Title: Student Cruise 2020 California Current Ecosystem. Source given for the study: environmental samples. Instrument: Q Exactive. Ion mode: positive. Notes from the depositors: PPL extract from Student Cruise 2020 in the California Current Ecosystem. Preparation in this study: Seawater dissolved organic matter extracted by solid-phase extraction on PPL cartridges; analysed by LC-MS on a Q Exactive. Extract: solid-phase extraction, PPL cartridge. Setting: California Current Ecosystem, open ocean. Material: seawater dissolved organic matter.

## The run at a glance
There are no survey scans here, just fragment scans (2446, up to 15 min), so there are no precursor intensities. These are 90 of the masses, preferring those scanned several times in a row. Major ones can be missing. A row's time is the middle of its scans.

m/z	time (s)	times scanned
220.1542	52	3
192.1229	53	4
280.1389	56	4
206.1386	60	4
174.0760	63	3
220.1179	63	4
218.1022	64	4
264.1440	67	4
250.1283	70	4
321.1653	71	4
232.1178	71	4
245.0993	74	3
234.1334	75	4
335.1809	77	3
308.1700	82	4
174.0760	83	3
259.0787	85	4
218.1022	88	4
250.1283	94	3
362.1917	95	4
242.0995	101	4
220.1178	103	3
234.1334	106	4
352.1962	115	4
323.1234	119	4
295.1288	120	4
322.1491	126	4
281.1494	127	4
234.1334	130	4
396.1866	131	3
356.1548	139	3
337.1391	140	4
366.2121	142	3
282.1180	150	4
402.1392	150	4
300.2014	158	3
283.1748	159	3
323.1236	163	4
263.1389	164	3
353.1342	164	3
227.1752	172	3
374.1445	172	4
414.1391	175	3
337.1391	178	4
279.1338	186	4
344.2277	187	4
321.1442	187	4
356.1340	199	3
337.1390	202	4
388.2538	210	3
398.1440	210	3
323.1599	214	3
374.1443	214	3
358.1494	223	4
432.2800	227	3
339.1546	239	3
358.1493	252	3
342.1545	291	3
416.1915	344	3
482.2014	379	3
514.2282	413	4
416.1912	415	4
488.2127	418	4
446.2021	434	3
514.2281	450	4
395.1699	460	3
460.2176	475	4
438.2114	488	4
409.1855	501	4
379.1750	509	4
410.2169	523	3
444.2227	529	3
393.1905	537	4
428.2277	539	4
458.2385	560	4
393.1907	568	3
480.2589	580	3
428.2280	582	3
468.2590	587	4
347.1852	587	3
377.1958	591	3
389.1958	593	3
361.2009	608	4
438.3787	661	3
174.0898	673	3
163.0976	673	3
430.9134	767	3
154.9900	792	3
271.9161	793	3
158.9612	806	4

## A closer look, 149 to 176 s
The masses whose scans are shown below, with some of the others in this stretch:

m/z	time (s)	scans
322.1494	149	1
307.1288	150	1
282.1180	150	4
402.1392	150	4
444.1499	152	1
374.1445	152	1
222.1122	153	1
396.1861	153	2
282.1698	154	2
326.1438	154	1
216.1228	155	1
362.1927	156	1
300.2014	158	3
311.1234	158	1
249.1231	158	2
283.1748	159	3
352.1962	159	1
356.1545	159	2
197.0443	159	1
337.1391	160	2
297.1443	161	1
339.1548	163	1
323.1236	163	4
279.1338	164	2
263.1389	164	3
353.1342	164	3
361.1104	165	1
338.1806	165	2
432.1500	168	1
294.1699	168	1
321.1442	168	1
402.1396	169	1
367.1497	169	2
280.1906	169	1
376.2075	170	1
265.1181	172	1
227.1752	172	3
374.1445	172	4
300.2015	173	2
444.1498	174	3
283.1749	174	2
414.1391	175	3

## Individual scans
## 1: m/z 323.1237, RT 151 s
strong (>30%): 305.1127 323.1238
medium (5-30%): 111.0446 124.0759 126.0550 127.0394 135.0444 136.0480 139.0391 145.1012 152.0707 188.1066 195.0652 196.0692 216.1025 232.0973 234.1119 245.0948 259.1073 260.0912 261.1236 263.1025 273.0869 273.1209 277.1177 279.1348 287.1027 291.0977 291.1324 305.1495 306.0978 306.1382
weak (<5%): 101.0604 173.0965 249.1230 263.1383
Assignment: Ion formula C15H19N2O6+; adduct and structure open. (p = 0.99).
Annotated peaks: 101.0604: C5H9O2+; 111.0446: C6H7O2+; 124.0759: C7H10NO+; 126.0550: C6H8NO2+; 127.0394: C6H7O3+; 135.0444: C8H7O2+; 139.0391: C7H7O3+; 145.1012: C11H13+; 152.0707: C8H10NO2+; 173.0965: C12H13O+; 188.1066: C12H14NO+; 195.0652: C10H11O4+; 216.1025: C13H14NO2+; 232.0973: C13H14NO3+; 249.1230: C13H17N2O3+; 261.1236: C14H17N2O3+; 263.1025: C13H15N2O4+; 273.0869: C14H13N2O4+; 279.1348: C14H19N2O4+; 287.1027: C15H15N2O4+; 291.0977: C14H15N2O5+; 306.0978: C15H16NO6+; 323.1238: C15H19N2O6+ precursor

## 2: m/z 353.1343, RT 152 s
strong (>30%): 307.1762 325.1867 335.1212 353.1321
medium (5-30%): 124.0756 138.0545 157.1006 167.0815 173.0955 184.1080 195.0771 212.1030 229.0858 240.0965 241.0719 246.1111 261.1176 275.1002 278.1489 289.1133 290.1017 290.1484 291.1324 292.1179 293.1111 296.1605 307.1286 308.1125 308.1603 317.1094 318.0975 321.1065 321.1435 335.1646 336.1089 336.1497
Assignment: Ion formula C16H21N2O7+; adduct and structure open. A better scan would help confirm this.

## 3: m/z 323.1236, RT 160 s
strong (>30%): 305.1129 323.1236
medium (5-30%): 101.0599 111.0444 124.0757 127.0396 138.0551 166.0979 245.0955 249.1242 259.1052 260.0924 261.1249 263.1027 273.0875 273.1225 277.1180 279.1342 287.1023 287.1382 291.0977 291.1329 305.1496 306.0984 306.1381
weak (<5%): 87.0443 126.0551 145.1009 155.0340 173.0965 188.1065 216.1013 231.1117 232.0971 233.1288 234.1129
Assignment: Ion formula C15H19N2O6+; adduct and structure open. (p = 0.99).
Annotated peaks: 87.0443: C4H7O2+; 101.0599: C5H9O2+; 111.0444: C6H7O2+; 124.0757: C7H10NO+; 126.0551: C6H8NO2+; 127.0396: C6H7O3+; 138.0551: C7H8NO2+; 145.1009: C11H13+; 155.0340: C7H7O4+; 173.0965: C12H13O+; 188.1065: C12H14NO+; 232.0971: C13H14NO3+; 233.1288: C13H17N2O2+; 234.1129: C13H16NO3+; 249.1242: C13H17N2O3+; 259.1052: C11H17NO6+•; 260.0924: C14H14NO4+; 261.1249: C14H17N2O3+; 263.1027: C13H15N2O4+; 273.0875: C14H13N2O4+; 277.1180: C14H17N2O4+; 279.1342: C14H19N2O4+; 291.0977: C14H15N2O5+; 306.0984: C15H16NO6+; 323.1236: C15H19N2O6+ precursor

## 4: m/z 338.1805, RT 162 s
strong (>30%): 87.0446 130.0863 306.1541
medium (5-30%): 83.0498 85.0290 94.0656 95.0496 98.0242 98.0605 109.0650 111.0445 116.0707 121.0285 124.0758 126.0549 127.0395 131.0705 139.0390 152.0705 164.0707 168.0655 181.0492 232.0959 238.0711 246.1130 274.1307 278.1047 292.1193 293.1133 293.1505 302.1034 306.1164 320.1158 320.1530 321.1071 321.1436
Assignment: Ion formula probably C14H28NO8+. This spectrum alone may not be enough to confirm it. (p = 0.60).
Annotated peaks: 83.0498: C5H7O+; 85.0290: C4H5O2+; 87.0446: C4H7O2+; 94.0656: C6H8N+; 95.0496: C6H7O+; 98.0242: C4H4NO2+; 98.0605: C5H8NO+; 109.0650: C7H9O+; 111.0445: C6H7O2+; 116.0707: C5H10NO2+; 121.0285: C7H5O2+; 124.0758: C7H10NO+; 126.0549: C6H8NO2+; 127.0395: C6H7O3+; 130.0863: C6H12NO2+; 131.0705: C6H11O3+; 139.0390: C7H7O3+; 152.0705: C8H10NO2+; 164.0707: C9H10NO2+; 168.0655: C8H10NO3+; 181.0492: C9H9O4+

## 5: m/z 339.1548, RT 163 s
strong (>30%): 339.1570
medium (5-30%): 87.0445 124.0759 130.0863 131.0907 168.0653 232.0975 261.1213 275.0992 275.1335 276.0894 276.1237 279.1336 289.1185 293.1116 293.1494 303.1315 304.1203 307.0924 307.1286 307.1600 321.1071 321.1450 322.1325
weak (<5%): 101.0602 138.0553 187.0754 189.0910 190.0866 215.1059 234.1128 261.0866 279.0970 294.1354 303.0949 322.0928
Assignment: Ion formula probably C16H23N2O6+. (p = 0.52).
Annotated peaks: 87.0445: C4H7O2+; 101.0602: C5H9O2+; 124.0759: C7H10NO+; 130.0863: C6H12NO2+; 138.0553: C7H8NO2+; 168.0653: C8H10NO3+; 187.0754: C12H11O2+; 189.0910: C12H13O2+; 190.0866: C11H12NO2+; 232.0975: C13H14NO3+; 234.1128: C13H16NO3+; 276.1237: C15H18NO4+; 289.1185: C15H17N2O4+; 293.1494: C15H21N2O4+; 307.1286: C15H19N2O5+; 321.1450: C16H21N2O5+; 339.1570: C16H23N2O6+ precursor

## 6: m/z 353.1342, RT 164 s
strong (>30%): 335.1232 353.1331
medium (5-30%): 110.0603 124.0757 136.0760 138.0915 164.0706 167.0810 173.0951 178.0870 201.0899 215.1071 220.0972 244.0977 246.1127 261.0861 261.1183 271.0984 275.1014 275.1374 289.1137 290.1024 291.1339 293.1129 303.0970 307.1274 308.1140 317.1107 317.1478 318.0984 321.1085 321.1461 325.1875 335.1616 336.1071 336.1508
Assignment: Ion formula probably C16H21N2O7+.

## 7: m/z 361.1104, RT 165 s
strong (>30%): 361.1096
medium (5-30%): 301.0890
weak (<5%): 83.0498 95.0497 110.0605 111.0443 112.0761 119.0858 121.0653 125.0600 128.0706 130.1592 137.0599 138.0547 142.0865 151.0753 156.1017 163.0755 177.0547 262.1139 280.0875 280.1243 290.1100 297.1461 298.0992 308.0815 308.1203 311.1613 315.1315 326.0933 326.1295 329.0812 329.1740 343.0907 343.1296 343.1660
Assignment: Ion formula C13H22NaO10+; adduct and structure open. This ion alone may not settle the call.

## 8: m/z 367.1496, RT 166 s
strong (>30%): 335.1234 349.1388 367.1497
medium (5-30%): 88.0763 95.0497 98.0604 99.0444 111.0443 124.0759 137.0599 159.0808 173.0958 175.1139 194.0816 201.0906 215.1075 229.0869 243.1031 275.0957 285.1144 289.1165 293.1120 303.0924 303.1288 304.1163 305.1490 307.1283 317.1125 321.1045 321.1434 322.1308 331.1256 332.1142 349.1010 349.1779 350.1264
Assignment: Ion formula C17H23N2O7+; adduct and structure open. A better scan would help confirm this.

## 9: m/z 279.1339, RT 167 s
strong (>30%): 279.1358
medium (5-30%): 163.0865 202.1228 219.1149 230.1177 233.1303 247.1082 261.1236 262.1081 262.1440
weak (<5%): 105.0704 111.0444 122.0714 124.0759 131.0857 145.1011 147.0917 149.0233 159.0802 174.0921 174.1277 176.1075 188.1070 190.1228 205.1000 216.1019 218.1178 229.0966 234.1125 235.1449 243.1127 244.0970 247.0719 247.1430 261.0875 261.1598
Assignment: Ion formula probably C14H19N2O4+. A better scan would help confirm this. (p = 0.89).
Annotated peaks: 105.0704: C8H9+; 111.0444: C6H7O2+; 124.0759: C7H10NO+; 131.0857: C10H11+; 145.1011: C11H13+; 147.0917: C9H11N2+; 149.0233: C8H5O3+; 159.0802: C11H11O+; 163.0865: C9H11N2O+; 174.0921: C11H12NO+; 174.1277: C12H16N+; 176.1075: C11H14NO+; 188.1070: C12H14NO+; 190.1228: C12H16NO+; 202.1228: C13H16NO+; 216.1019: C13H14NO2+; 218.1178: C13H16NO2+; 234.1125: C13H16NO3+; 235.1449: C13H19N2O2+; 243.1127: C14H15N2O2+; 244.0970: C14H14NO3+; 247.1082: C13H15N2O3+; 261.1236: C14H17N2O3+; 262.1081: C14H16NO4+; 279.1358: C14H19N2O4+ precursor

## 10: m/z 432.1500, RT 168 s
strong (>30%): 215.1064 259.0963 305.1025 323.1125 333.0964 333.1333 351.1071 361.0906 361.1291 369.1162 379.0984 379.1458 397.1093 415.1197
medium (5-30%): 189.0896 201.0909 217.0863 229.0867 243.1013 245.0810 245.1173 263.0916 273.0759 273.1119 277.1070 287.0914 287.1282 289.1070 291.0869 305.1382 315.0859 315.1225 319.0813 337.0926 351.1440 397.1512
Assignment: Likely formula C18H22O11 ([M+NH4]+, ion C18H26NO11+). (p = 0.91).
Annotated peaks: 201.0909: C13H13O2+; 215.1064: C14H15O2+; 217.0863: C13H13O3+; 229.0867: C14H13O3+; 243.1013: C15H15O3+; 245.1173: C15H17O3+; 259.0963: C15H15O4+; 263.0916: C14H15O5+; 273.0759: C15H13O5+; 273.1119: C16H17O4+; 277.1070: C15H17O5+; 287.0914: C16H15O5+; 287.1282: C17H19O4+; 289.1070: C16H17O5+; 291.0869: C15H15O6+; 305.1025: C16H17O6+; 305.1382: C17H21O5+; 319.0813: C16H15O7+; 323.1125: C16H19O7+; 337.0926: C16H17O8+; 351.1071: C17H19O8+

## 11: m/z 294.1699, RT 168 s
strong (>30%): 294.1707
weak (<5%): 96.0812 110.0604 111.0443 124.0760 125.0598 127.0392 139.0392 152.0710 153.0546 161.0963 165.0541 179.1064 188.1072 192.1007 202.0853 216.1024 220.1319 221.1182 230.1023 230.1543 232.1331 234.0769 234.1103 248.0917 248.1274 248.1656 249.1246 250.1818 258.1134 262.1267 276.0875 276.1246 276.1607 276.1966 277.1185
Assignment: Ion formula probably C16H24NO4+. (p = 0.83).
Annotated peaks: 96.0812: C6H10N+; 110.0604: C6H8NO+; 111.0443: C6H7O2+; 124.0760: C7H10NO+; 125.0598: C7H9O2+; 127.0392: C6H7O3+; 139.0392: C7H7O3+; 152.0710: C8H10NO2+; 153.0546: C8H9O3+; 161.0963: C11H13O+; 165.0541: C9H9O3+; 179.1064: C11H15O2+; 188.1072: C12H14NO+; 216.1024: C13H14NO2+; 221.1182: C13H17O3+; 230.1543: C15H20NO+; 232.1331: C14H18NO2+; 248.1656: C15H22NO2+; 276.1607: C16H22NO3+; 294.1707: C16H24NO4+ precursor

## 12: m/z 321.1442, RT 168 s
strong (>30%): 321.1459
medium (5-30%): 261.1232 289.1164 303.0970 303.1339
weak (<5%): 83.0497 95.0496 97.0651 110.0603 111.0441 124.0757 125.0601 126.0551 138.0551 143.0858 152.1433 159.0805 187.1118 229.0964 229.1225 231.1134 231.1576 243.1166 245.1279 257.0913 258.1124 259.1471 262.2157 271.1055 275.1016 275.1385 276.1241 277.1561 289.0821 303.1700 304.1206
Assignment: Ion formula C16H21N2O5+; adduct and structure open. A better scan would help confirm this.

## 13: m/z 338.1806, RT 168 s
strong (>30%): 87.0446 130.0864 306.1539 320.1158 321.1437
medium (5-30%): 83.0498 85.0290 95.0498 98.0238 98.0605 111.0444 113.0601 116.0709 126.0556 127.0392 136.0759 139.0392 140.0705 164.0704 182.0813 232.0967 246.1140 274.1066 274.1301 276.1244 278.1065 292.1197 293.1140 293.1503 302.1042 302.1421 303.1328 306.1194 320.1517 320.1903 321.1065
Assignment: Ion formula probably C14H28NO8+. This spectrum alone may not be enough to confirm it.

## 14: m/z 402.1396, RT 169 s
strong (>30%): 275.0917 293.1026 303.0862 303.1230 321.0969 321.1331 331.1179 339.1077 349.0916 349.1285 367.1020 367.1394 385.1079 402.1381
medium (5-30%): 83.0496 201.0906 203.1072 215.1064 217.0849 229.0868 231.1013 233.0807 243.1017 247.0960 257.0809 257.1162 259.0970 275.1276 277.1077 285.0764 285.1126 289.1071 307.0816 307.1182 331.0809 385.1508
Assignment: Likely formula C17H20O10 ([M+NH4]+, ion C17H24NO10+). (p = 0.95).
Annotated peaks: 83.0496: C5H7O+; 201.0906: C13H13O2+; 203.1072: C13H15O2+; 215.1064: C14H15O2+; 229.0868: C14H13O3+; 231.1013: C14H15O3+; 233.0807: C13H13O4+; 243.1017: C15H15O3+; 257.0809: C15H13O4+; 259.0970: C15H15O4+; 275.0917: C15H15O5+; 275.1276: C16H19O4+; 277.1077: C15H17O5+; 285.0764: C16H13O5+; 289.1071: C16H17O5+; 293.1026: C15H17O6+; 303.0862: C16H15O6+; 307.0816: C15H15O7+; 307.1182: C16H19O6+; 321.0969: C16H17O7+; 339.1077: C16H19O8+; 349.0916: C17H17O8+; 402.1381: C17H24NO10+ precursor

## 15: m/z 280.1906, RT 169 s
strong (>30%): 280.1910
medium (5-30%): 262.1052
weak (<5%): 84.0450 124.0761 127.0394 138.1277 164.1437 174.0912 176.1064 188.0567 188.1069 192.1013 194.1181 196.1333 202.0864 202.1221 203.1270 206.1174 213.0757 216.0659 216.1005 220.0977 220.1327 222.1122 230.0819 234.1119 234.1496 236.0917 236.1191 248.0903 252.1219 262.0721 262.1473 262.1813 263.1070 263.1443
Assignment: Ion formula probably C16H26NO3+. This spectrum alone may not be enough to confirm it.

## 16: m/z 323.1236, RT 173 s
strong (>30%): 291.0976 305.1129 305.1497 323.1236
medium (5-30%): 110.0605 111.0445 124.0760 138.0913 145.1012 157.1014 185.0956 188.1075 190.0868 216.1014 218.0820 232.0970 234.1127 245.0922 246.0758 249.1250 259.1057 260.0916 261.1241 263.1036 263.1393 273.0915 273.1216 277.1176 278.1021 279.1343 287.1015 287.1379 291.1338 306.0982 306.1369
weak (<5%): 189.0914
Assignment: Ion formula probably C15H19N2O6+. (p = 0.53).
Annotated peaks: 110.0605: C6H8NO+; 111.0445: C6H7O2+; 124.0760: C7H10NO+; 138.0913: C8H12NO+; 145.1012: C11H13+; 157.1014: C12H13+; 185.0956: C13H13O+; 188.1075: C12H14NO+; 189.0914: C12H13O2+; 190.0868: C11H12NO2+; 218.0820: C12H12NO3+; 232.0970: C13H14NO3+; 234.1127: C13H16NO3+; 245.0922: C13H13N2O3+; 246.0758: C13H12NO4+; 259.1057: C11H17NO6+•; 260.0916: C14H14NO4+; 261.1241: C14H17N2O3+; 263.1036: C13H15N2O4+; 278.1021: C14H16NO5+; 279.1343: C14H19N2O4+; 291.0976: C14H15N2O5+; 305.1129: C15H17N2O5+; 306.0982: C15H16NO6+; 323.1236: C15H19N2O6+ precursor

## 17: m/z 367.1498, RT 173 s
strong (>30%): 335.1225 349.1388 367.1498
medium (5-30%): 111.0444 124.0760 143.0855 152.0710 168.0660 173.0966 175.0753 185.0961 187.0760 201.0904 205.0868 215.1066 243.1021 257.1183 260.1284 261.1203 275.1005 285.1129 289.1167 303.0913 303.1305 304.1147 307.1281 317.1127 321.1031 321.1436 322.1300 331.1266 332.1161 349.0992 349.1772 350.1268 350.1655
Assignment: Ion formula C17H23N2O7+; adduct and structure open. A better scan would help confirm this.

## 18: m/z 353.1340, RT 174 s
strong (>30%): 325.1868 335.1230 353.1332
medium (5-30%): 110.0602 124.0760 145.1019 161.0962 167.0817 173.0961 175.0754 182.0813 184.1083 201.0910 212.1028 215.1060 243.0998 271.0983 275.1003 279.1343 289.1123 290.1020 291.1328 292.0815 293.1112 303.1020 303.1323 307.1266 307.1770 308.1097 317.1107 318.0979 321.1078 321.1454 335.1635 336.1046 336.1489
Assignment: Ion formula probably C16H21N2O7+. A better scan would help confirm this.

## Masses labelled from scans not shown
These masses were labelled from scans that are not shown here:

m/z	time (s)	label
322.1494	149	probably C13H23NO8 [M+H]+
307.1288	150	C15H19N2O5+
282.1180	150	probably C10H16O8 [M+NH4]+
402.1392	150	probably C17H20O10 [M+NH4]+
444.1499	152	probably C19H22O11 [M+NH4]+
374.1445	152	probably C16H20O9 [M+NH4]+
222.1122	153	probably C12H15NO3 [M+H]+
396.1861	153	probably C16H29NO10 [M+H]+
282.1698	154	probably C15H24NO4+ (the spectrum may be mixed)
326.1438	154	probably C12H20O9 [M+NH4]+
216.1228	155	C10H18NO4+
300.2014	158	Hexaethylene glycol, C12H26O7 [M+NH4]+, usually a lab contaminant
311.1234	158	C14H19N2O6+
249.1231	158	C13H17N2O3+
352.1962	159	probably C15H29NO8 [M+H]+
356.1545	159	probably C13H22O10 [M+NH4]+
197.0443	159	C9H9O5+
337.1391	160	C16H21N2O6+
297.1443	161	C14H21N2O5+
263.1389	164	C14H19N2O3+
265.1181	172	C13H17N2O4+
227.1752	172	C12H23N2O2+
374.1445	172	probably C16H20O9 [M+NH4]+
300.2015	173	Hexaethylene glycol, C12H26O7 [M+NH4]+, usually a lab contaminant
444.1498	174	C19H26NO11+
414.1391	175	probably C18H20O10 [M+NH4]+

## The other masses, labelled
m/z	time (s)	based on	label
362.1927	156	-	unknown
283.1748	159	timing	probably [M+H]+ of the molecule that gives 300.2014 (Hexaethylene glycol), usually a lab contaminant
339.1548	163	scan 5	tentatively C16H23N2O6+
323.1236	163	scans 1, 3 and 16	C15H19N2O6+
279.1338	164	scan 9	tentatively C14H19N2O4+
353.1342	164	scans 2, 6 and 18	probably C16H21N2O7+
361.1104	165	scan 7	probably C13H22NaO10+
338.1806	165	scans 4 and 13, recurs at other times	tentatively C14H28NO8+ (perhaps background, or a peak's tail)
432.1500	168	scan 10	probably C18H22O11 [M+NH4]+
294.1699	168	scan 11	tentatively C16H24NO4+
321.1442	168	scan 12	probably C16H21N2O5+
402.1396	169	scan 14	probably C17H20O10 [M+NH4]+
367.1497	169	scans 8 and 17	probably C17H23N2O7+
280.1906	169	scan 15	tentatively C16H26NO3+
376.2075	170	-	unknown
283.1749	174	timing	probably [M+H]+ of the molecule that gives 300.2015 (Hexaethylene glycol), usually a lab contaminant

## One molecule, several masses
- At 158 s, 2 masses probably come from one molecule, Hexaethylene glycol (C12H26O7), usually a lab contaminant: 300.2014 [M+NH4]+ and 283.1748 [M+H]+.
- At 173 s, 2 masses probably come from one molecule, Hexaethylene glycol (C12H26O7), usually a lab contaminant: 300.2015 [M+NH4]+ and 283.1749 [M+H]+.